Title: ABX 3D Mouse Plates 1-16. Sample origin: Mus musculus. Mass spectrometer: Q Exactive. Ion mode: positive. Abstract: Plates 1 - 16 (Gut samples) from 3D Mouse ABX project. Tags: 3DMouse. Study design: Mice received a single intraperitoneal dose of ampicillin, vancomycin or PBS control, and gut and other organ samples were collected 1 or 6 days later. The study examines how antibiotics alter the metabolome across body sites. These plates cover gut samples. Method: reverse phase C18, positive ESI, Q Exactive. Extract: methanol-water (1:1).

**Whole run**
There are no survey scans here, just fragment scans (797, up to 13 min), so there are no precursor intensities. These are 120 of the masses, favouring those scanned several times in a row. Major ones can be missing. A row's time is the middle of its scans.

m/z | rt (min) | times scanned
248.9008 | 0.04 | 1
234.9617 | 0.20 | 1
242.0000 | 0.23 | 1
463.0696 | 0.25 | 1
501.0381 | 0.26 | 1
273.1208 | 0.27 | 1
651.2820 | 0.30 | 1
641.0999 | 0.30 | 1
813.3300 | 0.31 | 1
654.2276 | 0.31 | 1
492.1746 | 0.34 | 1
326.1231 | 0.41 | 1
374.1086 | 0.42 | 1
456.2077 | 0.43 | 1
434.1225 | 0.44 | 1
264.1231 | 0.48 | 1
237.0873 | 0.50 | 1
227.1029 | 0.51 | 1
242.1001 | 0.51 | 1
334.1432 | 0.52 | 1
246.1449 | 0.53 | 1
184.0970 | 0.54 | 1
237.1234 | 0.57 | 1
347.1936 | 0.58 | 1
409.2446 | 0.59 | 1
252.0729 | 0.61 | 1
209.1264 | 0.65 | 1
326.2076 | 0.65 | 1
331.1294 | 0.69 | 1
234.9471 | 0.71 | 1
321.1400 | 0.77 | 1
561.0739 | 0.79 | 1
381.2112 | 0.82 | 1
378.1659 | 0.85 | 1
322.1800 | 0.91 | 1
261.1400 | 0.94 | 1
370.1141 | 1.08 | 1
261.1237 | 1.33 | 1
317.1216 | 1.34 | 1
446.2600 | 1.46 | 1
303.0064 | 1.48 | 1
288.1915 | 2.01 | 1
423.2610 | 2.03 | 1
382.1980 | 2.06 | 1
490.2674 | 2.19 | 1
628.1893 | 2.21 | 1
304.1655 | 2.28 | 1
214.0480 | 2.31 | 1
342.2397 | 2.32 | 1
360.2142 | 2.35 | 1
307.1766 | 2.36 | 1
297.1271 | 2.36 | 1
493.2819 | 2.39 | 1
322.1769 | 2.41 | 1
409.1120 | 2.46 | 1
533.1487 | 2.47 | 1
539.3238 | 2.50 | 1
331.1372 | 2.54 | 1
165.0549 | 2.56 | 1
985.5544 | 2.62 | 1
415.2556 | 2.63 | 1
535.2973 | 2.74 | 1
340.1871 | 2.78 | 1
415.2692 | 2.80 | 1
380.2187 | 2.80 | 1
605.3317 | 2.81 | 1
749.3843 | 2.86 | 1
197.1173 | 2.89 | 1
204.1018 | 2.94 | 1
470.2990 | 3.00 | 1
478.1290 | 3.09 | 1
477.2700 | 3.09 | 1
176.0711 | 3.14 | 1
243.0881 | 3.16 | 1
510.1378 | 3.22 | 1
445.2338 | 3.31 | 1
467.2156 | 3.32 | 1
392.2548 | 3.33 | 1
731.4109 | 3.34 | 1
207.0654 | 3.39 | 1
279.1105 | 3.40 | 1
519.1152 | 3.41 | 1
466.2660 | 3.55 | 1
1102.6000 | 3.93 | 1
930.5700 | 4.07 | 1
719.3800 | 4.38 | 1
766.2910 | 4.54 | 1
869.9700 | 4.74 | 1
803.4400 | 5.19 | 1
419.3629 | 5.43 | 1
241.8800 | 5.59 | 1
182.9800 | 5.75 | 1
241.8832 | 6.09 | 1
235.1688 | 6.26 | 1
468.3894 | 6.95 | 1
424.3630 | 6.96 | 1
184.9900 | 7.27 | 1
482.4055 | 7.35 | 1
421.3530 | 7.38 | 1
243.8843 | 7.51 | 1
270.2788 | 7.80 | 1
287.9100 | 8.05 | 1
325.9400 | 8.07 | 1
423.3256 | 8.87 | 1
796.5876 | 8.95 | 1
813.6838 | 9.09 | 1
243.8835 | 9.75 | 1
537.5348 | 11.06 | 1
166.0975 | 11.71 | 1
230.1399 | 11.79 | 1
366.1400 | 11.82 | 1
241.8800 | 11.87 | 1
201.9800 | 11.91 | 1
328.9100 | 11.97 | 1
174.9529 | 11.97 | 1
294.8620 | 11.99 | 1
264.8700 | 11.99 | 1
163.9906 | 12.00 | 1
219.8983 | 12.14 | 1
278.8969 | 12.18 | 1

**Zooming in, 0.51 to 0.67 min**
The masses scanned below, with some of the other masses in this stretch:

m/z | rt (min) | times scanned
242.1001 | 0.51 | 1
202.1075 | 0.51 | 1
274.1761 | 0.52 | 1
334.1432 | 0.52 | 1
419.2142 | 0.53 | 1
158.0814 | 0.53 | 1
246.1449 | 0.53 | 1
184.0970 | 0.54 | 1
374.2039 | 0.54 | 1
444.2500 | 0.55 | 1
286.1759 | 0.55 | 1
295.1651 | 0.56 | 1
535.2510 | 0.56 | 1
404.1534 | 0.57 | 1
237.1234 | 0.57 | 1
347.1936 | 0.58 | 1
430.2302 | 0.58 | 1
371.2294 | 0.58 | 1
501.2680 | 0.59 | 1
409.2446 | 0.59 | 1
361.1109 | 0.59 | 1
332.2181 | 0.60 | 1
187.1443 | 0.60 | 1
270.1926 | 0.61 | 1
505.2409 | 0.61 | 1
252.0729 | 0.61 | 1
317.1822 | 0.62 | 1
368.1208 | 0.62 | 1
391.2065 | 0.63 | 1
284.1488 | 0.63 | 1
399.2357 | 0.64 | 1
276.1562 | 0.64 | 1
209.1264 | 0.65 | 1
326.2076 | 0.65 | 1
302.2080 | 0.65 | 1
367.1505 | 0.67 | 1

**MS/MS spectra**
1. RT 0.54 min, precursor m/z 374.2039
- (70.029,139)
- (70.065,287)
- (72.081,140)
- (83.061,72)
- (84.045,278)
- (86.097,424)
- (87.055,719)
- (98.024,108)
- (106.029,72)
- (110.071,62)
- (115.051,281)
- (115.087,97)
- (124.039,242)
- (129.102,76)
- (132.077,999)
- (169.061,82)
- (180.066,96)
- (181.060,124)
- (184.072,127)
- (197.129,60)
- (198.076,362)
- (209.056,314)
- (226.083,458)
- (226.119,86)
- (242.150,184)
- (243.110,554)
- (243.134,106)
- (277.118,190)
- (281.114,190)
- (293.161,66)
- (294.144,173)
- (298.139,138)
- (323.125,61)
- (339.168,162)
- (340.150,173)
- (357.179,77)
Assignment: Likely formula C15H27N5O6 ([M+H]+, ion C15H28N5O6+). Estimated probability 0.98.
Peaks: 357.179: C15H25N4O6+ (NH3 lost); 339.168: C15H23N4O5+ (H2O + NH3 lost); 294.144: C14H20N3O4+; 293.161: C14H21N4O3+; 281.114: C13H17N2O5+; 277.118: C14H17N2O4+; 243.134: C11H19N2O4+; 243.110: C9H15N4O4+; 242.150: C11H20N3O3+; 226.119: C10H16N3O3+; 226.083: C9H12N3O4+; 198.076: C9H12NO4+; 197.129: C10H17N2O2+; 184.072: C7H10N3O3+; 181.060: C8H9N2O3+; 180.066: C9H10NO3+; 169.061: C7H9N2O3+; 132.077: C4H10N3O2+; 129.102: C6H13N2O+; 124.039: C6H6NO2+; 115.087: C5H11N2O+; 115.051: C4H7N2O2+; 110.071: C5H8N3+; 106.029: C6H4NO+; 98.024: C4H4NO2+; 87.055: C3H7N2O+; 86.097: C5H12N+; 84.045: C4H6NO+; 83.061: C4H7N2+; 72.081: C4H10N+; 70.065: C4H8N+; 70.029: C3H4NO+
Structure candidates for C15H27N5O6 [M+H]+, most likely first: Asn-Gln-Ile, CCC(C)C(NC(=O)C(CCC(N)=O)NC(=O)C(N)CC(N)=O)C(=O)O 0.21; Asn-Gln-Leu, CC(C)CC(NC(=O)C(CCC(N)=O)NC(=O)C(N)CC(N)=O)C(=O)O 0.07; something else 0.72

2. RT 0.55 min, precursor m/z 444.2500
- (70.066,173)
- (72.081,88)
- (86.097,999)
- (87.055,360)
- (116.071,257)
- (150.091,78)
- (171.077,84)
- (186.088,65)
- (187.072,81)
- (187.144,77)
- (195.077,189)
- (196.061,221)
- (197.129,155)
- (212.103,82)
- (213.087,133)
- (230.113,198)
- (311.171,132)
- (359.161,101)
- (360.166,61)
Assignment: Small ions: 171.077 C7H11N2O3+, 150.091 C9H12NO+, 116.071 C5H10NO2+, 87.055 C3H7N2O+, 86.097 C5H12N+, 72.081 C4H10N+, 70.066 C4H8N+. Commonly read as 86.097 (leucine or isoleucine immonium), 70.066 (proline immonium), though other structures fit. Candidate ion formulas, none certain: C24H34N3O5+, score 0.44.

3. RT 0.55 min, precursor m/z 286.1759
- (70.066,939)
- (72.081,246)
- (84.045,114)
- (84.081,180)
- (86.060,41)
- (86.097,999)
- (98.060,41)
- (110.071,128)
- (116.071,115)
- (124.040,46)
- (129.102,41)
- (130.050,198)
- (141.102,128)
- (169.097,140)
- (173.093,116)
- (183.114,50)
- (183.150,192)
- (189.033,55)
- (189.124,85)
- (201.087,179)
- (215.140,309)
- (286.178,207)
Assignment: Likely formula C13H23N3O4 ([M+H]+, ion C13H24N3O4+). Estimated probability 0.95. Likely class: Carboxylic acids and derivatives.
Peaks: 286.178: C13H24N3O4+ precursor; 215.140: C10H19N2O3+ (C3H5NO lost); 201.087: C8H13N2O4+ (C5H11N lost); 189.124: C8H17N2O3+ (C5H7NO lost); 183.150: C10H19N2O+; 183.114: C9H15N2O2+; 173.093: C7H13N2O3+; 169.097: C8H13N2O2+; 141.102: C7H13N2O+; 130.050: C5H8NO3+; 129.102: C6H13N2O+; 124.040: C6H6NO2+; 116.071: C5H10NO2+; 110.071: C5H8N3+; 98.060: C5H8NO+; 86.097: C5H12N+; 86.060: C4H8NO+; 84.081: C5H10N+; 84.045: C4H6NO+; 72.081: C4H10N+; 70.066: C4H8N+

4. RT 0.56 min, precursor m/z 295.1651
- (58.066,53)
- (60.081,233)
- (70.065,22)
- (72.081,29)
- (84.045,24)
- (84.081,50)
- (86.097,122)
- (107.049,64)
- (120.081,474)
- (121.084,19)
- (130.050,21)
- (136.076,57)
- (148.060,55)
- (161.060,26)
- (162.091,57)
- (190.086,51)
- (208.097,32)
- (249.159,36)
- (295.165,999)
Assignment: Ion formula C15H23N2O4+; adduct and structure open. Estimated probability 0.94. Likely class: Carboxylic acids and derivatives.
Peaks: 295.165: C15H23N2O4+ precursor; 249.159: C14H21N2O2+ (CH2O2 lost); 208.097: C11H14NO3+ (C4H9NO lost); 190.086: C11H12NO2+; 162.091: C10H12NO+; 161.060: C10H9O2+; 148.060: C5H10NO4+; 136.076: C8H10NO+; 130.050: C5H8NO3+; 120.081: C8H10N+; 107.049: C7H7O+; 86.097: C5H12N+; 84.081: C5H10N+; 84.045: C4H6NO+; 72.081: C4H10N+; 70.065: C4H8N+; 60.081: C3H10N+; 58.066: C3H8N+
Structure candidates for C15H23N2O4 [M]+, most likely first: CC(C(=O)NC(Cc1ccc(O)cc1)C(=O)O)[N+](C)(C)C (in silico) 0.23; something else 0.77

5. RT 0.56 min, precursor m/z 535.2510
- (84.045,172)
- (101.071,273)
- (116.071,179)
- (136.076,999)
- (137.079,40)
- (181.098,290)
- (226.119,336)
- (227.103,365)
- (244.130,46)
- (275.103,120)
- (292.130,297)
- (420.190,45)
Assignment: Likely formula C24H34N6O8 ([M+H]+, ion C24H35N6O8+). Estimated probability 1.00. Likely class: Polypeptides.
Peaks: 292.130: C14H18N3O4+; 275.103: C14H15N2O4+; 244.130: C10H18N3O4+; 227.103: C10H15N2O4+; 226.119: C10H16N3O3+; 181.098: C9H13N2O2+; 136.076: C8H10NO+; 116.071: C5H10NO2+; 101.071: C4H9N2O+; 84.045: C4H6NO+
Structure candidates for C24H34N6O8 [M+H]+, most likely first: NC(=O)CCC(NC(=O)C(N)Cc1ccc(O)cc1)C(=O)NC(CCC(N)=O)C(=O)N1CCCC1C(=O)O (in silico) 0.21; something else 0.79

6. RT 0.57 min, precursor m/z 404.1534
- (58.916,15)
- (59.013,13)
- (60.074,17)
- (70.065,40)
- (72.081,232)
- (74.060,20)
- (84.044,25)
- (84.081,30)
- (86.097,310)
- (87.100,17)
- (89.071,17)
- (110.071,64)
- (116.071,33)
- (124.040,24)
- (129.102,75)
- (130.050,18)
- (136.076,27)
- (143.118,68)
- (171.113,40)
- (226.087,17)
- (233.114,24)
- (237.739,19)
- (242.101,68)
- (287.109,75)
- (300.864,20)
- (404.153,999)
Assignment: Precursor loses C6H10O5 to 242.101. Small ions: 143.118 C7H15N2O+, 130.050 C5H8NO3+, 129.102 C6H13N2O+, 124.040 C6H6NO2+, 116.071 C5H10NO2+, 110.071 C5H8N3+, 89.071 C3H9N2O+, 86.097 C5H12N+, 84.081 C5H10N+, 84.044 C4H6NO+, 74.060 C3H8NO+, 72.081 C4H10N+, 70.065 C4H8N+. Commonly read as 110.071 (histidine immonium), 86.097 (leucine or isoleucine immonium), though other structures fit.

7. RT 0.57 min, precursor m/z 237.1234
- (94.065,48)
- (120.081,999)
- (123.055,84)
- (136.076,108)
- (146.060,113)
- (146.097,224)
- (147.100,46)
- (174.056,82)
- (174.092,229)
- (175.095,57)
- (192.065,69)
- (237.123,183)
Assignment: Likely formula C12H13NO3 ([M+NH4]+, ion C12H17N2O3+). Estimated probability 0.82.
Peaks: 237.123: C12H17N2O3+ precursor; 192.065: C10H10NO3+ (C2H7N lost); 174.092: C11H12NO+ (CH5NO2 lost); 174.056: C10H8NO2+; 146.097: C10H12N+ (C2H5NO3 lost); 146.060: C9H8NO+ (C3H9NO2 lost); 136.076: C8H10NO+; 123.055: C6H7N2O+; 120.081: C8H10N+; 94.065: C6H8N+
Structure candidates for C12H13NO3 [M+NH4]+, most likely first: 3-phenyl-2-(prop-2-enoylamino)propanoic acid, C=CC(=O)NC(Cc1ccccc1)C(=O)O 0.20; something else 0.80

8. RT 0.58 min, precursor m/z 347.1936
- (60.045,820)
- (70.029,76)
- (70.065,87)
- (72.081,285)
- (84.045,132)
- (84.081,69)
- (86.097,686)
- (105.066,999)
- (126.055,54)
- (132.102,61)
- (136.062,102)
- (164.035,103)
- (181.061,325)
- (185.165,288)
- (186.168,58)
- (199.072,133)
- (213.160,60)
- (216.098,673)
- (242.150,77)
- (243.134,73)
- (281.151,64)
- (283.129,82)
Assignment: Likely formula C14H26N4O6 ([M+H]+, ion C14H27N4O6+). Estimated probability 0.97. Likely class: Carboxylic acids and derivatives.
Peaks: 283.129: C13H19N2O5+; 243.134: C11H19N2O4+; 242.150: C11H20N3O3+; 216.098: C8H14N3O4+; 213.160: C11H21N2O2+; 199.072: C8H11N2O4+; 185.165: C10H21N2O+; 181.061: C8H9N2O3+; 164.035: C8H6NO3+; 132.102: C6H14NO2+; 126.055: C6H8NO2+; 105.066: C3H9N2O2+; 86.097: C5H12N+; 84.081: C5H10N+; 84.045: C4H6NO+; 72.081: C4H10N+; 70.065: C4H8N+; 70.029: C3H4NO+; 60.045: C2H6NO+
Structure candidates for C14H26N4O6 [M+H]+, most likely first: Ser-Gln-Leu, CC(C)CC(NC(=O)C(CCC(N)=O)NC(=O)C(N)CO)C(=O)O 0.27; Ser-Gln-Ile, CCC(C)C(NC(=O)C(CCC(N)=O)NC(=O)C(N)CO)C(=O)O 0.08; something else 0.65

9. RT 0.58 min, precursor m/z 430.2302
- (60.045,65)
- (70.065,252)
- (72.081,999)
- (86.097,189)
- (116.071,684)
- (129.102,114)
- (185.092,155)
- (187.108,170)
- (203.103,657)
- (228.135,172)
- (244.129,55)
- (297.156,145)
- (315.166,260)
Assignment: Ion formula probably C18H32N5O7+. Estimated probability 0.69.
Peaks: 315.166: C13H23N4O5+; 297.156: C13H21N4O4+; 244.129: C10H18N3O4+; 228.135: C10H18N3O3+; 203.103: C8H15N2O4+; 187.108: C8H15N2O3+; 185.092: C8H13N2O3+; 129.102: C6H13N2O+; 116.071: C5H10NO2+; 86.097: C5H12N+; 72.081: C4H10N+; 70.065: C4H8N+; 60.045: C2H6NO+

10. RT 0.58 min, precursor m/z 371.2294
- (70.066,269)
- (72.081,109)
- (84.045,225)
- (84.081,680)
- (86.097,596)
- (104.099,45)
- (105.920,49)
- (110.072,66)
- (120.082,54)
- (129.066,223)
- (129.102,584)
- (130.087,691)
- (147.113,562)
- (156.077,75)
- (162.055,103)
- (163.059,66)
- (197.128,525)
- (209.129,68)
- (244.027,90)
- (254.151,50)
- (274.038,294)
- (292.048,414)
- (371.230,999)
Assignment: Ion formula C17H31N4O5+; adduct and structure open. Estimated probability 1.00. Likely class: Polypeptides.
Peaks: 371.230: C17H31N4O5+ precursor; 254.151: C12H20N3O3+; 209.129: C11H17N2O2+; 197.128: C10H17N2O2+; 162.055: C9H8NO2+; 156.077: C6H10N3O2+; 147.113: C6H15N2O2+; 130.087: C6H12NO2+; 129.102: C6H13N2O+; 129.066: C5H9N2O2+; 110.072: C5H8N3+; 86.097: C5H12N+; 84.081: C5H10N+; 84.045: C4H6NO+; 72.081: C4H10N+; 70.066: C4H8N+
Structure candidates, most likely first: Pyroglutamylisoleucyllysine, CCC(C)C(NC(=O)C1CCC(=O)N1)C(=O)NC(CCCCN)C(=O)O as [M+H]+ 0.21; PyroGlu-Leu-Lys, CC(C)CC(NC(=O)C1CCC(=O)N1)C(=O)NC(CCCCN)C(=O)O as [M+H]+ 0.07; glutamylisoleucyllysine, CCC(C)C(NC(=O)C(N)CCC(=O)O)C(=O)NC(CCCCN)C(=O)O as [M+H-H2O]+ 0.04; glutamylleucyllysine, CC(C)CC(NC(=O)C(N)CCC(=O)O)C(=O)NC(CCCCN)C(=O)O as [M+H-H2O]+ 0.04; something else 0.64

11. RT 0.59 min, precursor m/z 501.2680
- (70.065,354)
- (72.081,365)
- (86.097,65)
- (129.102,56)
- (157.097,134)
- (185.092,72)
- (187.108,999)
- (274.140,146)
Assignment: Ion formula probably C21H37N6O8+. Estimated probability 0.62.
Peaks: 274.140: C11H20N3O5+; 187.108: C8H15N2O3+; 185.092: C8H13N2O3+; 157.097: C7H13N2O2+; 129.102: C6H13N2O+; 86.097: C5H12N+; 72.081: C4H10N+; 70.065: C4H8N+

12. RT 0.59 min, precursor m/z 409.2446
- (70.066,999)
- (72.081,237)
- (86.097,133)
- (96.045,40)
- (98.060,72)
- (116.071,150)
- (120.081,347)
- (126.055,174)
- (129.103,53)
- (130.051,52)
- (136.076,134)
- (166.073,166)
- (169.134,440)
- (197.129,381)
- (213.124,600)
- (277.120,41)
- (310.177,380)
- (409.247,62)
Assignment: Likely formula C20H32N4O5 ([M+H]+, ion C20H33N4O5+). Estimated probability 0.97.
Peaks: 409.247: C20H33N4O5+ precursor; 310.177: C15H24N3O4+ (C5H9NO lost); 277.120: C14H17N2O4+; 213.124: C10H17N2O3+; 197.129: C10H17N2O2+; 169.134: C9H17N2O+; 136.076: C8H10NO+; 130.051: C5H8NO3+; 129.103: C6H13N2O+; 126.055: C6H8NO2+; 120.081: C8H10N+; 116.071: C5H10NO2+; 98.060: C5H8NO+; 96.045: C5H6NO+; 86.097: C5H12N+; 72.081: C4H10N+; 70.066: C4H8N+
Structure candidates for C20H32N4O5 [M+H]+, most likely first: CC(C)C(N)C(=O)N1CCCC1C(=O)N1CCCC1C(=O)N1CCCC1C(=O)O (in silico) 0.22; something else 0.78

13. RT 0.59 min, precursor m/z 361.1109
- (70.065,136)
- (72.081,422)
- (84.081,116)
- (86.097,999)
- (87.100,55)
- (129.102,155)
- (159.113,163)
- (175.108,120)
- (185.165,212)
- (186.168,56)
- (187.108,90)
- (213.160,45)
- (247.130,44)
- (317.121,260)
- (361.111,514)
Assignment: Precursor loses CO2 to 317.121. Small ions: 159.113 C7H15N2O2+, 129.102 C6H13N2O+, 86.097 C5H12N+, 84.081 C5H10N+, 72.081 C4H10N+, 70.065 C4H8N+. Commonly read as 86.097 (leucine or isoleucine immonium), though other structures fit.

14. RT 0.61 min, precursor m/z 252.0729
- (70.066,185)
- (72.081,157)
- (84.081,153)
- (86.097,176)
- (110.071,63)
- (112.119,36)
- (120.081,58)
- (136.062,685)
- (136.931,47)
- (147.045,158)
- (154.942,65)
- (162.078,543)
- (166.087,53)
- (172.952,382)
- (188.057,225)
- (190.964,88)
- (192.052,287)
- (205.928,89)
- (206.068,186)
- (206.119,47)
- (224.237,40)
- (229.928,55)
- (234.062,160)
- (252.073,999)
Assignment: Likely formula C9H9N5O4 ([M+H]+, ion C9H10N5O4+). Estimated probability 0.98. Likely class: Carboxylic acids and derivatives.
Peaks: 252.073: C9H10N5O4+ precursor; 234.062: C9H8N5O3+ (H2O lost); 206.068: C8H8N5O2+ (CH2O2 lost); 192.052: C7H6N5O2+ (C2H4O2 lost); 188.057: C8H6N5O+ (CH2O2 + H2O lost); 162.078: C7H8N5+ (C2H2O4 lost); 136.062: C5H6N5+; 110.071: C5H8N3+
Structure candidates for C9H9N5O4 [M+H]+, most likely first: 2-(9H-purin-6-ylamino)butanedioic acid, O=C(O)CC(Nc1ncnc2[nH]cnc12)C(=O)O 0.49; O=C(O)CC(N=c1ncnc2[nH][nH]cc1-2)C(=O)O (in silico) 0.04; something else 0.47

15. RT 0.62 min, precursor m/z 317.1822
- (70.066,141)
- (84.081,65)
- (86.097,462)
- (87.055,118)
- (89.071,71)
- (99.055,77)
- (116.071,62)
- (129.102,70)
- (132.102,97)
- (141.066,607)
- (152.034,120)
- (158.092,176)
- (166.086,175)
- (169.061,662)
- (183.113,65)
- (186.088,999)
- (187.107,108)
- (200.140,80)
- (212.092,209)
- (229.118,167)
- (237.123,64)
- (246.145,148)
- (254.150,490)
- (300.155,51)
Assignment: Likely formula C13H24N4O5 ([M+H]+, ion C13H25N4O5+). Estimated probability 0.99. Likely class: Polypeptides.
Peaks: 300.155: C13H22N3O5+ (NH3 lost); 254.150: C12H20N3O3+ (CH5NO2 lost); 246.145: C10H20N3O4+ (C3H5NO lost); 237.123: C12H17N2O3+; 229.118: C10H17N2O4+ (C3H8N2O lost); 212.092: C10H14NO4+; 200.140: C9H18N3O2+; 187.107: C8H15N2O3+; 186.088: C7H12N3O3+; 183.113: C9H15N2O2+; 169.061: C7H9N2O3+; 166.086: C9H12NO2+; 158.092: C6H12N3O2+; 152.034: C7H6NO3+; 141.066: C6H9N2O2+; 132.102: C6H14NO2+; 129.102: C6H13N2O+; 116.071: C5H10NO2+; 99.055: C4H7N2O+; 89.071: C3H9N2O+; 87.055: C3H7N2O+; 86.097: C5H12N+; 84.081: C5H10N+; 70.066: C4H8N+
Structure candidates for C13H24N4O5 [M+H]+, most likely first: Ala-Asn-Leu, CC(C)CC(NC(=O)C(CC(N)=O)NC(=O)C(C)N)C(=O)O 0.14; Ala-Asn-Ile, CCC(C)C(NC(=O)C(CC(N)=O)NC(=O)C(C)N)C(=O)O 0.07; something else 0.79

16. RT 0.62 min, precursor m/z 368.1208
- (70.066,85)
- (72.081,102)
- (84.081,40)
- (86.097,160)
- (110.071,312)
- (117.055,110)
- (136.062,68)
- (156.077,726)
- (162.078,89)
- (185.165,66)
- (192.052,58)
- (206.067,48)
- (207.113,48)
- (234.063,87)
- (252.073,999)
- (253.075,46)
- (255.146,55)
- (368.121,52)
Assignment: Likely formula C14H17N5O7 ([M+H]+, ion C14H18N5O7+). Estimated probability 1.00. Likely class: Purine nucleosides.
Peaks: 368.121: C14H18N5O7+ precursor; 252.073: C9H10N5O4+; 234.063: C9H8N5O3+; 207.113: C11H15N2O2+; 206.067: C8H8N5O2+; 192.052: C7H6N5O2+; 162.078: C7H8N5+; 156.077: C6H10N3O2+; 136.062: C5H6N5+; 117.055: C5H9O3+; 110.071: C5H8N3+; 86.097: C5H12N+; 84.081: C5H10N+; 72.081: C4H10N+; 70.066: C4H8N+
Structure candidates for C14H17N5O7 [M+H]+, most likely first: O=C(O)CC(Nc1ncnc2c1ncn2C1CC(O)C(CO)O1)C(=O)O (in silico) 0.22; something else 0.78

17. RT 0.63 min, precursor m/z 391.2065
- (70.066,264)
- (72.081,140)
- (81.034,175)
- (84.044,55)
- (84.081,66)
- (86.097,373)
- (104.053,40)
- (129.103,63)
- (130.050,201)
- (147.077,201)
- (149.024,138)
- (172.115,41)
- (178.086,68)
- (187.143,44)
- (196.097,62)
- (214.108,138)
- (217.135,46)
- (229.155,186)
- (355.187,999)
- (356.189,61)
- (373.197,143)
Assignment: Likely formula C17H30N2O8 ([M+H]+, ion C17H31N2O8+). Estimated probability 0.76.
Peaks: 373.197: C17H29N2O7+ (H2O lost); 355.187: C17H27N2O6+ (2 H2O lost); 229.155: C11H21N2O3+; 214.108: C10H16NO4+; 196.097: C10H14NO3+; 178.086: C10H12NO2+; 149.024: C8H5O3+; 147.077: C5H11N2O3+; 130.050: C5H8NO3+; 129.103: C6H13N2O+; 86.097: C5H12N+; 84.081: C5H10N+; 84.044: C4H6NO+; 81.034: C5H5O+; 72.081: C4H10N+; 70.066: C4H8N+

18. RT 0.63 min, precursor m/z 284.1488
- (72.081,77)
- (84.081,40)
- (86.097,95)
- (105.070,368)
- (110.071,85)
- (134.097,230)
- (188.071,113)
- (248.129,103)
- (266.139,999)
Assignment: Likely formula C14H21NO5 ([M+H]+, ion C14H22NO5+). Estimated probability 0.96.
Peaks: 266.139: C14H20NO4+ (H2O lost); 248.129: C14H18NO3+ (2 H2O lost); 188.071: C11H10NO2+; 134.097: C9H12N+; 105.070: C8H9+; 86.097: C5H12N+; 84.081: C5H10N+; 72.081: C4H10N+

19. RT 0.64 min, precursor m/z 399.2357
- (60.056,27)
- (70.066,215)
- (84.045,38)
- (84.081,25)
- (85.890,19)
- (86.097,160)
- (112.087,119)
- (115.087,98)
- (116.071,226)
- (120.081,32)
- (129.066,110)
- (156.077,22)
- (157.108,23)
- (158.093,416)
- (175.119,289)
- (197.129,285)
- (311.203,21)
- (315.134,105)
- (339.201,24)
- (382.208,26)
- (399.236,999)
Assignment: Likely formula C17H30N6O5 ([M+H]+, ion C17H31N6O5+). Estimated probability 0.97. Likely class: Polypeptides.
Peaks: 399.236: C17H31N6O5+ precursor; 382.208: C17H28N5O5+ (NH3 lost); 311.203: C10H27N6O5+ (C7H4 lost); 197.129: C10H17N2O2+; 175.119: C6H15N4O2+; 158.093: C6H12N3O2+; 157.108: C6H13N4O+; 156.077: C6H10N3O2+; 129.066: C5H9N2O2+; 120.081: C8H10N+; 116.071: C5H10NO2+; 115.087: C5H11N2O+; 112.087: C5H10N3+; 86.097: C5H12N+; 84.081: C5H10N+; 84.045: C4H6NO+; 70.066: C4H8N+
Structure candidates for C17H30N6O5 [M+H]+, most likely first: CC(C)CC(NC(=O)C1CCC(=O)N1)C(=O)NC(CCCN=C(N)N)C(=O)O 0.45; Pyroglutamylisoleucylarginine, CCC(C)C(NC(=O)C1CCC(=O)N1)C(=O)NC(CCCN=C(N)N)C(=O)O 0.12; something else 0.43

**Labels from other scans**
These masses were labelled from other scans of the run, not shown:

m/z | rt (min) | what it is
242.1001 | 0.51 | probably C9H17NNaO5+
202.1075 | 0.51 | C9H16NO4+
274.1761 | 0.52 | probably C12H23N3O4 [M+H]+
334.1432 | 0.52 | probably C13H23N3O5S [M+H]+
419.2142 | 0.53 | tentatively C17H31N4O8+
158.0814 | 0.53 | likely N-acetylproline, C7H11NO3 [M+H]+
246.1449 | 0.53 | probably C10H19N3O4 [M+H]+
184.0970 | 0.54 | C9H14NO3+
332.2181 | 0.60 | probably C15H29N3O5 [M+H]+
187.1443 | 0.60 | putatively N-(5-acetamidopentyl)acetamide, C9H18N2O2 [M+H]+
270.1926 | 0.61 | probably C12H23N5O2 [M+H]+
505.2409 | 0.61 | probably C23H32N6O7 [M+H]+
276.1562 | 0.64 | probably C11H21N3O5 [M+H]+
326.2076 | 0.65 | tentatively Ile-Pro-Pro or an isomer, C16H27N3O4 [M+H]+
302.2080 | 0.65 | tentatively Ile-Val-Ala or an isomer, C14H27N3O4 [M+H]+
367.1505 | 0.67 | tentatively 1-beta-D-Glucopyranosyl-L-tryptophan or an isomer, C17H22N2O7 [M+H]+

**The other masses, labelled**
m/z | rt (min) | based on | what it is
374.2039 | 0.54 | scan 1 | probably C15H27N5O6 [M+H]+
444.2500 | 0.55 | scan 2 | unknown
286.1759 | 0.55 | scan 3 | probably C13H23N3O4 [M+H]+
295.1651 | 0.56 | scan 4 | C15H23N2O4+
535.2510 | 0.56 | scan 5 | probably C24H34N6O8 [M+H]+
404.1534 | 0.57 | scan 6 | unknown
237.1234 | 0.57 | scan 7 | probably C12H13NO3 [M+NH4]+
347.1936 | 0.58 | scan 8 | probably C14H26N4O6 [M+H]+
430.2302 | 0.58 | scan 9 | tentatively C18H32N5O7+
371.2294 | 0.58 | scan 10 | C17H31N4O5+
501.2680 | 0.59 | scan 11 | tentatively C21H37N6O8+
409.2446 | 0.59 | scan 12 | probably C20H32N4O5 [M+H]+
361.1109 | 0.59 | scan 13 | unknown
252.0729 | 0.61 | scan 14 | probably C9H9N5O4 [M+H]+
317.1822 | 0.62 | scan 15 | probably C13H24N4O5 [M+H]+
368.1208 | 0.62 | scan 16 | probably C14H17N5O7 [M+H]+
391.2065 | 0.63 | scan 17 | probably C17H30N2O8 [M+H]+
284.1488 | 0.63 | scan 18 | probably C14H21NO5 [M+H]+
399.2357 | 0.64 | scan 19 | probably C17H30N6O5 [M+H]+
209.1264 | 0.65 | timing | probably [M+Na]+ of the molecule that gives 187.1443 (putatively N-(5-acetamidopentyl)acetamide)

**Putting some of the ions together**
- At 0.60 min, 2 masses probably come from one molecule, putatively N-(5-acetamidopentyl)acetamide (C9H18N2O2): 187.1443 [M+H]+ and 209.1264 [M+Na]+.